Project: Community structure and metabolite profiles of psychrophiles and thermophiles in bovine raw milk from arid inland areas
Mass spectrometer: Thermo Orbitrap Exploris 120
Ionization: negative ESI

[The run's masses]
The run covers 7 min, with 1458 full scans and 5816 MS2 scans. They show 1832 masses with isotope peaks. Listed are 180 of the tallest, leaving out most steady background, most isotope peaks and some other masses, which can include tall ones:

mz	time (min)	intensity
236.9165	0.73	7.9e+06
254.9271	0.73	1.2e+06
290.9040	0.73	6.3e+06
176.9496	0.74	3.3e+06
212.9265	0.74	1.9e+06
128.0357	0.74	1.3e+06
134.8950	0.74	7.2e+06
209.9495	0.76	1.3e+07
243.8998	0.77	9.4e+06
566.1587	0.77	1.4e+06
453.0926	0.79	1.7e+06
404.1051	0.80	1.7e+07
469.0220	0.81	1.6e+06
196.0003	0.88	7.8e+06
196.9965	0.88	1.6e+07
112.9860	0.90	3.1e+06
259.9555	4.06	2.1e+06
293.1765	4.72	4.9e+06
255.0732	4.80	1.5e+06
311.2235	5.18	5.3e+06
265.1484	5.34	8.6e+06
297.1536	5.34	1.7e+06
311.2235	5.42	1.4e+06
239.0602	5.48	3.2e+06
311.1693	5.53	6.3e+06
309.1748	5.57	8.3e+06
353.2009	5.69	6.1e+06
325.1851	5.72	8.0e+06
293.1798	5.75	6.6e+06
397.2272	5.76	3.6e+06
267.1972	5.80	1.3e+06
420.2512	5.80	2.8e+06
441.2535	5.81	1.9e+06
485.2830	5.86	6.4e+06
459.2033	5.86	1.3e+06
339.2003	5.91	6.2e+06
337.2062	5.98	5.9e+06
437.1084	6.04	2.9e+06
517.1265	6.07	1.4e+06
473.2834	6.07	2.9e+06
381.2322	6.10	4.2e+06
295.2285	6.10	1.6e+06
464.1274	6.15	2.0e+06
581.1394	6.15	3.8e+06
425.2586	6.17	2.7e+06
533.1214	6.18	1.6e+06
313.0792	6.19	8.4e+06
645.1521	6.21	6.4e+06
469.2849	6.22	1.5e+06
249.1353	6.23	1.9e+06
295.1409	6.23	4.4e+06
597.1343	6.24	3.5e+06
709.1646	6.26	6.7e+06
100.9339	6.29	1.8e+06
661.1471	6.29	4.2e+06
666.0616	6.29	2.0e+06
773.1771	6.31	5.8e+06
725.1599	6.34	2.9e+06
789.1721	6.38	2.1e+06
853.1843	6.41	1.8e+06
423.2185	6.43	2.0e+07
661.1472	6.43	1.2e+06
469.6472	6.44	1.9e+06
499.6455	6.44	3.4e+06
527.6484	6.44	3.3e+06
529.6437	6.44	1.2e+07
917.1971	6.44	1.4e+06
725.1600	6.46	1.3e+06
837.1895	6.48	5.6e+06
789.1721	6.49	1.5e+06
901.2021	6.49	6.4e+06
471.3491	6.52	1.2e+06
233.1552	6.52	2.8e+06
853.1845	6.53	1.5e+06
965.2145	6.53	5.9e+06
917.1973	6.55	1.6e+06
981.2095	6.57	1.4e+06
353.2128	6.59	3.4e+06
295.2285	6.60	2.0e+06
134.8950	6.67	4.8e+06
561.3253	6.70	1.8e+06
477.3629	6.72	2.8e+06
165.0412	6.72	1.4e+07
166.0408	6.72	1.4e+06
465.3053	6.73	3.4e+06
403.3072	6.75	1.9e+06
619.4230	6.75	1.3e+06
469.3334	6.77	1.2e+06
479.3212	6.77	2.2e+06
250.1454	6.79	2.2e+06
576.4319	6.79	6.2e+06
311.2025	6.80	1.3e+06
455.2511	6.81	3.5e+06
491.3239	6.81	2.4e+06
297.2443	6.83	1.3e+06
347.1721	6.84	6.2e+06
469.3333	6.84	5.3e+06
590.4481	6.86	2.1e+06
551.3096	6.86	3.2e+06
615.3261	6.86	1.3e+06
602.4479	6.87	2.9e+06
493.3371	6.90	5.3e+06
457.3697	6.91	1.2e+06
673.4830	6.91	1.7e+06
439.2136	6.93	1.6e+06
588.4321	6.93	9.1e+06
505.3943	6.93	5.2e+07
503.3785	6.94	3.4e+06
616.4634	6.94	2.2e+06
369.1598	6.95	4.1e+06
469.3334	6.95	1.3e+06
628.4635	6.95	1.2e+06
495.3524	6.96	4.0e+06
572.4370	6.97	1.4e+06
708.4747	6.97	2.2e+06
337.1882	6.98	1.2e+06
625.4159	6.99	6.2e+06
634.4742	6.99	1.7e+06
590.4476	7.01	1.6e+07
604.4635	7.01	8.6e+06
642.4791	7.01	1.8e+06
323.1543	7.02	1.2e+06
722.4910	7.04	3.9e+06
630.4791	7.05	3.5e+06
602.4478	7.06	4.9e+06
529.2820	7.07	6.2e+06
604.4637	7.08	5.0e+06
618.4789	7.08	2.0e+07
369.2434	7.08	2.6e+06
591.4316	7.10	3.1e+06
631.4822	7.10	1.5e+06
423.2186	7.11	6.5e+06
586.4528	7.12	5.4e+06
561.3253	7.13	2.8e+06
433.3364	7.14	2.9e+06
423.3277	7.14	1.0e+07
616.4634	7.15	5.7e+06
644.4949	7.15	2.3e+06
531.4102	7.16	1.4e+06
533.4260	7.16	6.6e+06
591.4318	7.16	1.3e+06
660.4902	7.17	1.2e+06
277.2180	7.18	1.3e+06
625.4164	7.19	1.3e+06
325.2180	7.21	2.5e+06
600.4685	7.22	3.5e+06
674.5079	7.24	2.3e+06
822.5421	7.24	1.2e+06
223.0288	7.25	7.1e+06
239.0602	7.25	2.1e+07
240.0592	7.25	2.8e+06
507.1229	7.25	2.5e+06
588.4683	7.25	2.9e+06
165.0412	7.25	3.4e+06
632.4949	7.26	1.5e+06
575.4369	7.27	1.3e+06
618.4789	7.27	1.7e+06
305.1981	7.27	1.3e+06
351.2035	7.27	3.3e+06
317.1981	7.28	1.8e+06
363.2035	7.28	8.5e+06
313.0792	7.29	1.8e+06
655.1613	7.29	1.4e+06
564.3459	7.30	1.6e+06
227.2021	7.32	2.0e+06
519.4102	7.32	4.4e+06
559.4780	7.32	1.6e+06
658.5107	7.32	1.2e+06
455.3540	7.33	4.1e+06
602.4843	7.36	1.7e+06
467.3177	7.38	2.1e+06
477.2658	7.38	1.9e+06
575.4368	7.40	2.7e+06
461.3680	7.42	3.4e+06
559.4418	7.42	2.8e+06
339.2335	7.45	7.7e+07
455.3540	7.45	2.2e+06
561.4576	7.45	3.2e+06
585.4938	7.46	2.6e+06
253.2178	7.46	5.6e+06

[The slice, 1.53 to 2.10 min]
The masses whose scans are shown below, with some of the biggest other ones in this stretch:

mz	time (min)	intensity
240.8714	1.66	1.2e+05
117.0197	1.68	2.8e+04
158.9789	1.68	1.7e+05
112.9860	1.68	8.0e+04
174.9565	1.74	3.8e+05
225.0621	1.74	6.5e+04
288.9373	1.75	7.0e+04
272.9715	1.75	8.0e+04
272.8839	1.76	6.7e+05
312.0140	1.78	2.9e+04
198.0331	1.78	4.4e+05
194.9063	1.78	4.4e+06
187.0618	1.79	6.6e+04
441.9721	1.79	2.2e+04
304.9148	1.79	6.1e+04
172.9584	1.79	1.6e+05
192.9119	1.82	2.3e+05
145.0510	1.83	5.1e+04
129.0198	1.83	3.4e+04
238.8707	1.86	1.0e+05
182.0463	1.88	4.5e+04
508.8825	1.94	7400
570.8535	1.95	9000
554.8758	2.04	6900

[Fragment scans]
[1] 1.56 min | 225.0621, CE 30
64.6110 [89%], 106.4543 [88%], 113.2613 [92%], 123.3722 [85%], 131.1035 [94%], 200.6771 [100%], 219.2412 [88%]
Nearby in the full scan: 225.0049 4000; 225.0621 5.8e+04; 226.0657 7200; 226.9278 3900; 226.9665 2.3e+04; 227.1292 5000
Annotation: Best ion formula, uncertain: C7H13O8-. Another ion of the same compound would help confirm this. Much of the strong signal is not assigned to this ion.

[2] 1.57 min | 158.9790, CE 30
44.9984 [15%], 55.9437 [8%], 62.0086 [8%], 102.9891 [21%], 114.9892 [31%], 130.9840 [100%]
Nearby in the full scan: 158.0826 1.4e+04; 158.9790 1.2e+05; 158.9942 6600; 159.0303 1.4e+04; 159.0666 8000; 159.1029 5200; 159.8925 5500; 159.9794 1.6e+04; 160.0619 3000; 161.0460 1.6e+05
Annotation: Probably not a sample metabolite as such: magnesium adduct ion, MgC3H3O6-.

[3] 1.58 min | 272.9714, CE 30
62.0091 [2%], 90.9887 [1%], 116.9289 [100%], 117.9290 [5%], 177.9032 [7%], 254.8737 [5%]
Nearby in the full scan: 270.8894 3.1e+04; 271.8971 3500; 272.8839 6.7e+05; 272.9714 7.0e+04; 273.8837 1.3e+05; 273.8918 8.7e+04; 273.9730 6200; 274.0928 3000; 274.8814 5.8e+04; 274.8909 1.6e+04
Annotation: Reads as inorganic or metal-containing ion. The spectrum may be mixed.

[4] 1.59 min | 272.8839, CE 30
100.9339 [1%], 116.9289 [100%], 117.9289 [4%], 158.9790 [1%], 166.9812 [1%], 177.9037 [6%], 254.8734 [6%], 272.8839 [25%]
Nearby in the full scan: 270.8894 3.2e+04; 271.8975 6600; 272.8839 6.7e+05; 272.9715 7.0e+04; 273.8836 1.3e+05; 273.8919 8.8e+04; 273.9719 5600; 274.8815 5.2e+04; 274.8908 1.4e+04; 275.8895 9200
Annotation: Reads as inorganic or metal-containing ion.

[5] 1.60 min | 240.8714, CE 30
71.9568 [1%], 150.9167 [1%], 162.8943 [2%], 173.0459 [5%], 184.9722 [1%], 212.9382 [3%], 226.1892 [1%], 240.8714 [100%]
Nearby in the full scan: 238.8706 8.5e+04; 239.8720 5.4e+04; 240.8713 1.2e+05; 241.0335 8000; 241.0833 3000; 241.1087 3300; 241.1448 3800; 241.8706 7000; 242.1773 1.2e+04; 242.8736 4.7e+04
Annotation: Reads as inorganic or metal-containing ion. A better scan would help confirm this.

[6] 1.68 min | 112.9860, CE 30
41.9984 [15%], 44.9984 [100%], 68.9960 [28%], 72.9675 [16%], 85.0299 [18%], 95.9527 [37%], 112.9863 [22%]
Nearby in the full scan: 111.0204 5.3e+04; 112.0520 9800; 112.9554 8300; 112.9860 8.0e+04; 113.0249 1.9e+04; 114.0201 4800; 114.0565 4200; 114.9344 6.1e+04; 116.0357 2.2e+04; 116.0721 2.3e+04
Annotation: Composition C2F3O2-; not identified further. Much of the strong signal is not assigned to this ion.

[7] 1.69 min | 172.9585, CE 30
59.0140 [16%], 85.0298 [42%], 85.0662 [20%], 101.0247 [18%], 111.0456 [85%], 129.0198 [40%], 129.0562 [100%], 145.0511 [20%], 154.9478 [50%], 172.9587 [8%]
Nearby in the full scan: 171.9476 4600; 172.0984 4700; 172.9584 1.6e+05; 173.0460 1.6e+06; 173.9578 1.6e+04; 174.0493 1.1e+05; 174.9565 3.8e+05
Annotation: Losses from the precursor: H2O to 154.9478. The spectrum may be mixed.

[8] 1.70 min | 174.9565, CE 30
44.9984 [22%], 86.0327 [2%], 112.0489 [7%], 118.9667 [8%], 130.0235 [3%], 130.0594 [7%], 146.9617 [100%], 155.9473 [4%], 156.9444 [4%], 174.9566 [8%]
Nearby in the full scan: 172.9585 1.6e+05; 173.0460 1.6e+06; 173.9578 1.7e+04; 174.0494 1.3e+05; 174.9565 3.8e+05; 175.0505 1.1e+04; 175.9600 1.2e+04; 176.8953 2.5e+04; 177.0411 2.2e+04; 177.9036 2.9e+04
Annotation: Reads as inorganic or metal-containing ion. A better scan would help confirm this.

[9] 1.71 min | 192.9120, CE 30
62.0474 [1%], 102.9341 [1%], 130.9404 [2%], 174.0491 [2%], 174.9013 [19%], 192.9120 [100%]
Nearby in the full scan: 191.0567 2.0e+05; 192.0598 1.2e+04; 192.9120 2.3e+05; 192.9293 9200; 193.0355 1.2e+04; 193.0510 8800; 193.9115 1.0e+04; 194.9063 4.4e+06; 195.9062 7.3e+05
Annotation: Reads as inorganic or metal-containing ion.

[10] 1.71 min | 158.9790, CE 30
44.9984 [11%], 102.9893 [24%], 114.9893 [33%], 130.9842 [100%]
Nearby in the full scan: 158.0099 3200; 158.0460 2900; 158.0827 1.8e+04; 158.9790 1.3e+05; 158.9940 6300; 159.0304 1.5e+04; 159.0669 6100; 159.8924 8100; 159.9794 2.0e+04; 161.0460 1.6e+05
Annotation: Probably not a sample metabolite as such: magnesium adduct ion, MgC3H3O6-.

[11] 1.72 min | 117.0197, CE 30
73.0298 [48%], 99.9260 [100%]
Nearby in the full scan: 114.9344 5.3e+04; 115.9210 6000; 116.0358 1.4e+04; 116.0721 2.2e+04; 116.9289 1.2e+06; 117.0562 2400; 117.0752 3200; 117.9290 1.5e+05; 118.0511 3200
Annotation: Likely formula C4H6O4 ([M-H]-, ion C4H5O4-). The spectrum may be mixed.

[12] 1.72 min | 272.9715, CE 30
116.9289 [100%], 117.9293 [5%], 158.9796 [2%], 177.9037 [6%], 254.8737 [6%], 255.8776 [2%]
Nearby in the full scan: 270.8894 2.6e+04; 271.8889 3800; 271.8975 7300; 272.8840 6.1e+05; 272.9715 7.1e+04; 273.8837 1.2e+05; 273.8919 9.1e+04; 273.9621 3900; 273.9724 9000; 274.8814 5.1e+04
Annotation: Reads as inorganic or metal-containing ion. The spectrum may be mixed.

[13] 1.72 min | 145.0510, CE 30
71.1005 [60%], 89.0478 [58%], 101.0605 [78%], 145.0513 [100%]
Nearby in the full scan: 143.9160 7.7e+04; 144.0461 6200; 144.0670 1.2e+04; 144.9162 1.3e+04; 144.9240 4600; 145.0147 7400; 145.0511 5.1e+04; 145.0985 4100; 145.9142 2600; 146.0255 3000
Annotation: Composition C6H9O4-; not identified further.

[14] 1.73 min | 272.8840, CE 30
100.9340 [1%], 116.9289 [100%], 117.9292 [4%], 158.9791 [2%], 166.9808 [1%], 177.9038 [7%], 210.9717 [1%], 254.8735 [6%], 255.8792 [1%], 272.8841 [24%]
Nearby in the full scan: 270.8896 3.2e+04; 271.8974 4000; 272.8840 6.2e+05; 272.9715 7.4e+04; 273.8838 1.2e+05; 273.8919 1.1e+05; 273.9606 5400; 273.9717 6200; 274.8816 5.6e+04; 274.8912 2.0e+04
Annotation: Reads as inorganic or metal-containing ion.

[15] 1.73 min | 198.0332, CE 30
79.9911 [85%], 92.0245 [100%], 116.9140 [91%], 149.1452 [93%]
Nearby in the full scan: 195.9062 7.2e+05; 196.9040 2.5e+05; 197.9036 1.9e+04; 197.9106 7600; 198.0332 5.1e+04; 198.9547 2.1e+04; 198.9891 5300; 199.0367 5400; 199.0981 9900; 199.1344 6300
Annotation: Composition C9H9ClNO2-; not identified further. A better scan would help confirm this. Much of the strong signal is not assigned to this ion.

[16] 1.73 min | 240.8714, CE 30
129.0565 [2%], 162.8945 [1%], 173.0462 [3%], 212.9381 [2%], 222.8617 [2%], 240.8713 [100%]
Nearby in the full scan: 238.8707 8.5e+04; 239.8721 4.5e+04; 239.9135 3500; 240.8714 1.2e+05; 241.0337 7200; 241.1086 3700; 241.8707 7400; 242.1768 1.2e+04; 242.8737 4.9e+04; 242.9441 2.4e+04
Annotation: Reads as inorganic or metal-containing ion.

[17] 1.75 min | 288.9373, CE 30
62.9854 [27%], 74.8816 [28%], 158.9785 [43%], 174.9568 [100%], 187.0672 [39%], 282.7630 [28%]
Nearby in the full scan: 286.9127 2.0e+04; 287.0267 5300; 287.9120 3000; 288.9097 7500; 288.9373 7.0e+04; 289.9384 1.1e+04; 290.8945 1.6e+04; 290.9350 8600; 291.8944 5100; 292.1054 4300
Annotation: Reads as inorganic or metal-containing ion.

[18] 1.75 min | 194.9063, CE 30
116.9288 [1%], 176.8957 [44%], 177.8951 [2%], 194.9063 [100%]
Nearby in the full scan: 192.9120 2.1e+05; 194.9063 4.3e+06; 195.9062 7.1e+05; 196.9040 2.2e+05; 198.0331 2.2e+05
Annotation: Reads as inorganic or metal-containing ion.

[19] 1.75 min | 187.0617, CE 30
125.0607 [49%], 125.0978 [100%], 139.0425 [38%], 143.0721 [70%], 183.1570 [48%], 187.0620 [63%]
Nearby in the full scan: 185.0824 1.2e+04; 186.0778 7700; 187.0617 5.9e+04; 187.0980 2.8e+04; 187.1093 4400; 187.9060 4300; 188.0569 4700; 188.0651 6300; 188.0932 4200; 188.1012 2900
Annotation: Likely formula C8H12O5 ([M-H]-, ion C8H11O5-).

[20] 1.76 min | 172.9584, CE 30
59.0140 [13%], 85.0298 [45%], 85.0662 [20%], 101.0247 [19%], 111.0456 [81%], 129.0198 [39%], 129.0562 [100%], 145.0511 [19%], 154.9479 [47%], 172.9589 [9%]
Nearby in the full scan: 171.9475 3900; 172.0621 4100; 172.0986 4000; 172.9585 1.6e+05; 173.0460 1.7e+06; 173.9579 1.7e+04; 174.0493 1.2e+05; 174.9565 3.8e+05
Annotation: Losses from the precursor: H2O to 154.9479. The spectrum may be mixed.

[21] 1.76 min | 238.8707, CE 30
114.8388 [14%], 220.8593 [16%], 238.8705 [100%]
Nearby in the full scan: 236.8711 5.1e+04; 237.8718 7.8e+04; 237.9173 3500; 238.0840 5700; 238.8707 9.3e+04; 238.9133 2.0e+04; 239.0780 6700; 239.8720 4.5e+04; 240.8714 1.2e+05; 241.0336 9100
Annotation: Reads as inorganic or metal-containing ion. A better scan would help confirm this.

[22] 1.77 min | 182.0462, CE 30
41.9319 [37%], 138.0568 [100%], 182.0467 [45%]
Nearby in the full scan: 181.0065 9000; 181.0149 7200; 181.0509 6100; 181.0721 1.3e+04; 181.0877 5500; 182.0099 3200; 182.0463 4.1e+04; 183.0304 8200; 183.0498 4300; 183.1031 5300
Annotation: Likely formula C8H9NO4 ([M-H]-, ion C8H8NO4-). A better scan would help confirm this.
Peak formulas, by exact mass:
- 138.0568 C7H8NO2- (loss of CO2)
- 182.0467 C8H8NO4- precursor

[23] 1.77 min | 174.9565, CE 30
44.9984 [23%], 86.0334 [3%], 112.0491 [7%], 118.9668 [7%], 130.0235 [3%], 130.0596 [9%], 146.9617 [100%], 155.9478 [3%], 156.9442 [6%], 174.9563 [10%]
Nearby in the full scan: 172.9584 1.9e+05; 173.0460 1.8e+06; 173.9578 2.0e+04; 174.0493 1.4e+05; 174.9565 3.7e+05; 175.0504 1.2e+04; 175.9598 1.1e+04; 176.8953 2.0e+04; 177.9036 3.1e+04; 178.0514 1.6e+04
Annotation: Reads as inorganic or metal-containing ion. A better scan would help confirm this.

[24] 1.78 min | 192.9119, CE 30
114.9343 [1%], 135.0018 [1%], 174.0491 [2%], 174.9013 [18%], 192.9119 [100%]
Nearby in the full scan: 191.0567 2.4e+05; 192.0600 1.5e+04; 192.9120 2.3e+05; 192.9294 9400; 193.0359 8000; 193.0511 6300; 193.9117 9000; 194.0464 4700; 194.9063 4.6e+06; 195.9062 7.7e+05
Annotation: Reads as inorganic or metal-containing ion.

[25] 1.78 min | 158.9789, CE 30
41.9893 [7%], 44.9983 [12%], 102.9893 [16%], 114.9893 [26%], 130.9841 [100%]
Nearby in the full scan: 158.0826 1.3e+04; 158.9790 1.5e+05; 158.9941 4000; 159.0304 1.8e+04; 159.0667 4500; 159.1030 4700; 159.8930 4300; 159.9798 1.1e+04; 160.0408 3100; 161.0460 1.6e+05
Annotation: Probably not a sample metabolite as such: magnesium adduct ion, MgC3H3O6-.

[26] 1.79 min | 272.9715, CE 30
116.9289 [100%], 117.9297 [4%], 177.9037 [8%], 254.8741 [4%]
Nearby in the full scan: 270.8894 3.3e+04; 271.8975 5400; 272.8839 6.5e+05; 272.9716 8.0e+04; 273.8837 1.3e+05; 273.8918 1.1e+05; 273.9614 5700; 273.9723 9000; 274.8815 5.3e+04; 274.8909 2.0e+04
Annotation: Reads as inorganic or metal-containing ion. The spectrum may be mixed.

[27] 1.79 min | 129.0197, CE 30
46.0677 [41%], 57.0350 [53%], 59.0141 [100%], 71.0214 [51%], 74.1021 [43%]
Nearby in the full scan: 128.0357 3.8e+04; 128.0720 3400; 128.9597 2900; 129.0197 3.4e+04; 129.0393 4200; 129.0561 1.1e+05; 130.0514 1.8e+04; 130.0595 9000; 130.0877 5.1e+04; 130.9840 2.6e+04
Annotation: Likely formula C5H6O4 ([M-H]-, ion C5H5O4-). The spectrum may be mixed.
Peak formulas, by exact mass:
- 57.0350 C3H5O- (loss of C2O3)
- 59.0141 C2H3O2- (loss of C3H2O2)

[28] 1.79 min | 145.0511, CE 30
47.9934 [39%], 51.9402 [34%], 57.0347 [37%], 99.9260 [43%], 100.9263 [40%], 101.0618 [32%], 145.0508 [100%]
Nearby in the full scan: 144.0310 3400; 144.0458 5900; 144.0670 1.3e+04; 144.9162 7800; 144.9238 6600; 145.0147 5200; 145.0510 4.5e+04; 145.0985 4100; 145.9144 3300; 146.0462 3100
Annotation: Composition C6H9O4-; not identified further.

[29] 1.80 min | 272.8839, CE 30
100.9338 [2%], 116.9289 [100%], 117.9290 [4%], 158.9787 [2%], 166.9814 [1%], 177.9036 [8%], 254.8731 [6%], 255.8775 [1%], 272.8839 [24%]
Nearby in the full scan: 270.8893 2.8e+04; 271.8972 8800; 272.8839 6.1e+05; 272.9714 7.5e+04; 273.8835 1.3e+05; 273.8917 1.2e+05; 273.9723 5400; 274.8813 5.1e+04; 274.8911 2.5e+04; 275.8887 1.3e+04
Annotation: Reads as inorganic or metal-containing ion.

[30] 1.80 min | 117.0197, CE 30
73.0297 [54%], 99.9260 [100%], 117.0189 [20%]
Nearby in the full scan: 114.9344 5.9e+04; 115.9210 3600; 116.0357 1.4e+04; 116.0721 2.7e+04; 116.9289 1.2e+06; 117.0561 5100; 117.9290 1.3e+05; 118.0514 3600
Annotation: Likely Succinic acid, O=C(O)CCC(=O)O (C4H6O4, [M-H]-). The spectrum may be mixed.

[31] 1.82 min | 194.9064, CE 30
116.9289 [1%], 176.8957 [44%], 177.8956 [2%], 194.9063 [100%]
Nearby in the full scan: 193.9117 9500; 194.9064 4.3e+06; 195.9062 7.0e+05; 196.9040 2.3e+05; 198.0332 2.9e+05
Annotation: Reads as inorganic or metal-containing ion.

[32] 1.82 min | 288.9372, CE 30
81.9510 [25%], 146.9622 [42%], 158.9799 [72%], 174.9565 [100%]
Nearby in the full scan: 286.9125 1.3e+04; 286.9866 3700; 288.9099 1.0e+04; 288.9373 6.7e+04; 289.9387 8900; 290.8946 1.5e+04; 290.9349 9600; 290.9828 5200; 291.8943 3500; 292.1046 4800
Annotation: Reads as inorganic or metal-containing ion.

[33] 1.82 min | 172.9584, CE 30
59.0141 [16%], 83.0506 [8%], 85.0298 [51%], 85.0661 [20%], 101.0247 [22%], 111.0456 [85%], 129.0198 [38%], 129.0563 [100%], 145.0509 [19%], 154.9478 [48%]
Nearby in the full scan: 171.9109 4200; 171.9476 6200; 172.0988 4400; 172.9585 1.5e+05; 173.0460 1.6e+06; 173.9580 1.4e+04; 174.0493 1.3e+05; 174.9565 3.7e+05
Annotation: Losses from the precursor: H2O to 154.9478. The spectrum may be mixed.

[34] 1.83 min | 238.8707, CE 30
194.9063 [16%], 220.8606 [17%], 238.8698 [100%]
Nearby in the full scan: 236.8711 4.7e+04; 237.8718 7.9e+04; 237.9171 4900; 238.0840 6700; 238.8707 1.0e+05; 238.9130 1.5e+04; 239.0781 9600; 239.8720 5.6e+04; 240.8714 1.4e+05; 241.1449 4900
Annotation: Reads as inorganic or metal-containing ion. A better scan would help confirm this.

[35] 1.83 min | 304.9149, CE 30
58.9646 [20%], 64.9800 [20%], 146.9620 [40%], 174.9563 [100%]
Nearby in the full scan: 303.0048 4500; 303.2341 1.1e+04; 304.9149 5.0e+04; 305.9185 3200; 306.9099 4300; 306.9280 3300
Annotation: Reads as inorganic or metal-containing ion.

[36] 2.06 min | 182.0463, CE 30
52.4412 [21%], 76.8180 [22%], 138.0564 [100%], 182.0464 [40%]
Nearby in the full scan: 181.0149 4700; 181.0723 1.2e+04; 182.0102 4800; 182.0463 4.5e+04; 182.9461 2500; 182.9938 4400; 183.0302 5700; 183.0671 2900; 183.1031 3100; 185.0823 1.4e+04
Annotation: Likely formula C8H9NO4 ([M-H]-, ion C8H8NO4-). A better scan would help confirm this.
Peak formulas, by exact mass:
- 138.0564 C7H8NO2- (loss of CO2)
- 182.0464 C8H8NO4- precursor

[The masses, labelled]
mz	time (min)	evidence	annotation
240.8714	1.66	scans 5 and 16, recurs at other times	probably an inorganic or metal-containing ion (perhaps background, or a peak's tail)
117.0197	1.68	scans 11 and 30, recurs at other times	likely Succinic acid, C4H6O4 [M-H]- (the spectrum may be mixed) (perhaps background, or a peak's tail)
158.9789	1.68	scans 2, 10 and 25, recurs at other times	probably a magnesium adduct ion (perhaps background, or a peak's tail)
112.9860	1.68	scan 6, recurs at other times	probably C2F3O2- (the spectrum may be mixed) (perhaps background, or a peak's tail)
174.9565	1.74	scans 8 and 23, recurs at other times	probably an inorganic or metal-containing ion (perhaps background, or a peak's tail)
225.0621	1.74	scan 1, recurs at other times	tentatively C7H13O8- (the spectrum may be mixed) (perhaps background, or a peak's tail)
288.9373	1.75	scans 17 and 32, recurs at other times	probably an inorganic or metal-containing ion (perhaps background, or a peak's tail)
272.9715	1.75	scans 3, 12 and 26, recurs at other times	probably an inorganic or metal-containing ion (perhaps background, or a peak's tail)
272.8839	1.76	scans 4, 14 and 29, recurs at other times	probably an inorganic or metal-containing ion (perhaps background, or a peak's tail)
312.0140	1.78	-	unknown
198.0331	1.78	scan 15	probably C9H9ClNO2- (the spectrum may be mixed)
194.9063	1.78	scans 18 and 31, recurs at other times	probably an inorganic or metal-containing ion (perhaps background, or a peak's tail)
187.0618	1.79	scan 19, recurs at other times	probably C8H12O5 [M-H]- (perhaps background, or a peak's tail)
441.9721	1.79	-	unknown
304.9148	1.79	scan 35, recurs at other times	probably an inorganic or metal-containing ion (perhaps background, or a peak's tail)
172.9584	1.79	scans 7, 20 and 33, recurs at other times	unknown (perhaps background, or a peak's tail)
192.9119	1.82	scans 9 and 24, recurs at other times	probably an inorganic or metal-containing ion (perhaps background, or a peak's tail)
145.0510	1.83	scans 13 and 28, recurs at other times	probably C6H9O4- (perhaps background, or a peak's tail)
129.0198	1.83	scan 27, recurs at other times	probably C5H6O4 [M-H]- (the spectrum may be mixed) (perhaps background, or a peak's tail)
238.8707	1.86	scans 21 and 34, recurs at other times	probably an inorganic or metal-containing ion (perhaps background, or a peak's tail)
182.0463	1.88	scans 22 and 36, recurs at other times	probably C8H9NO4 [M-H]- (perhaps background, or a peak's tail)
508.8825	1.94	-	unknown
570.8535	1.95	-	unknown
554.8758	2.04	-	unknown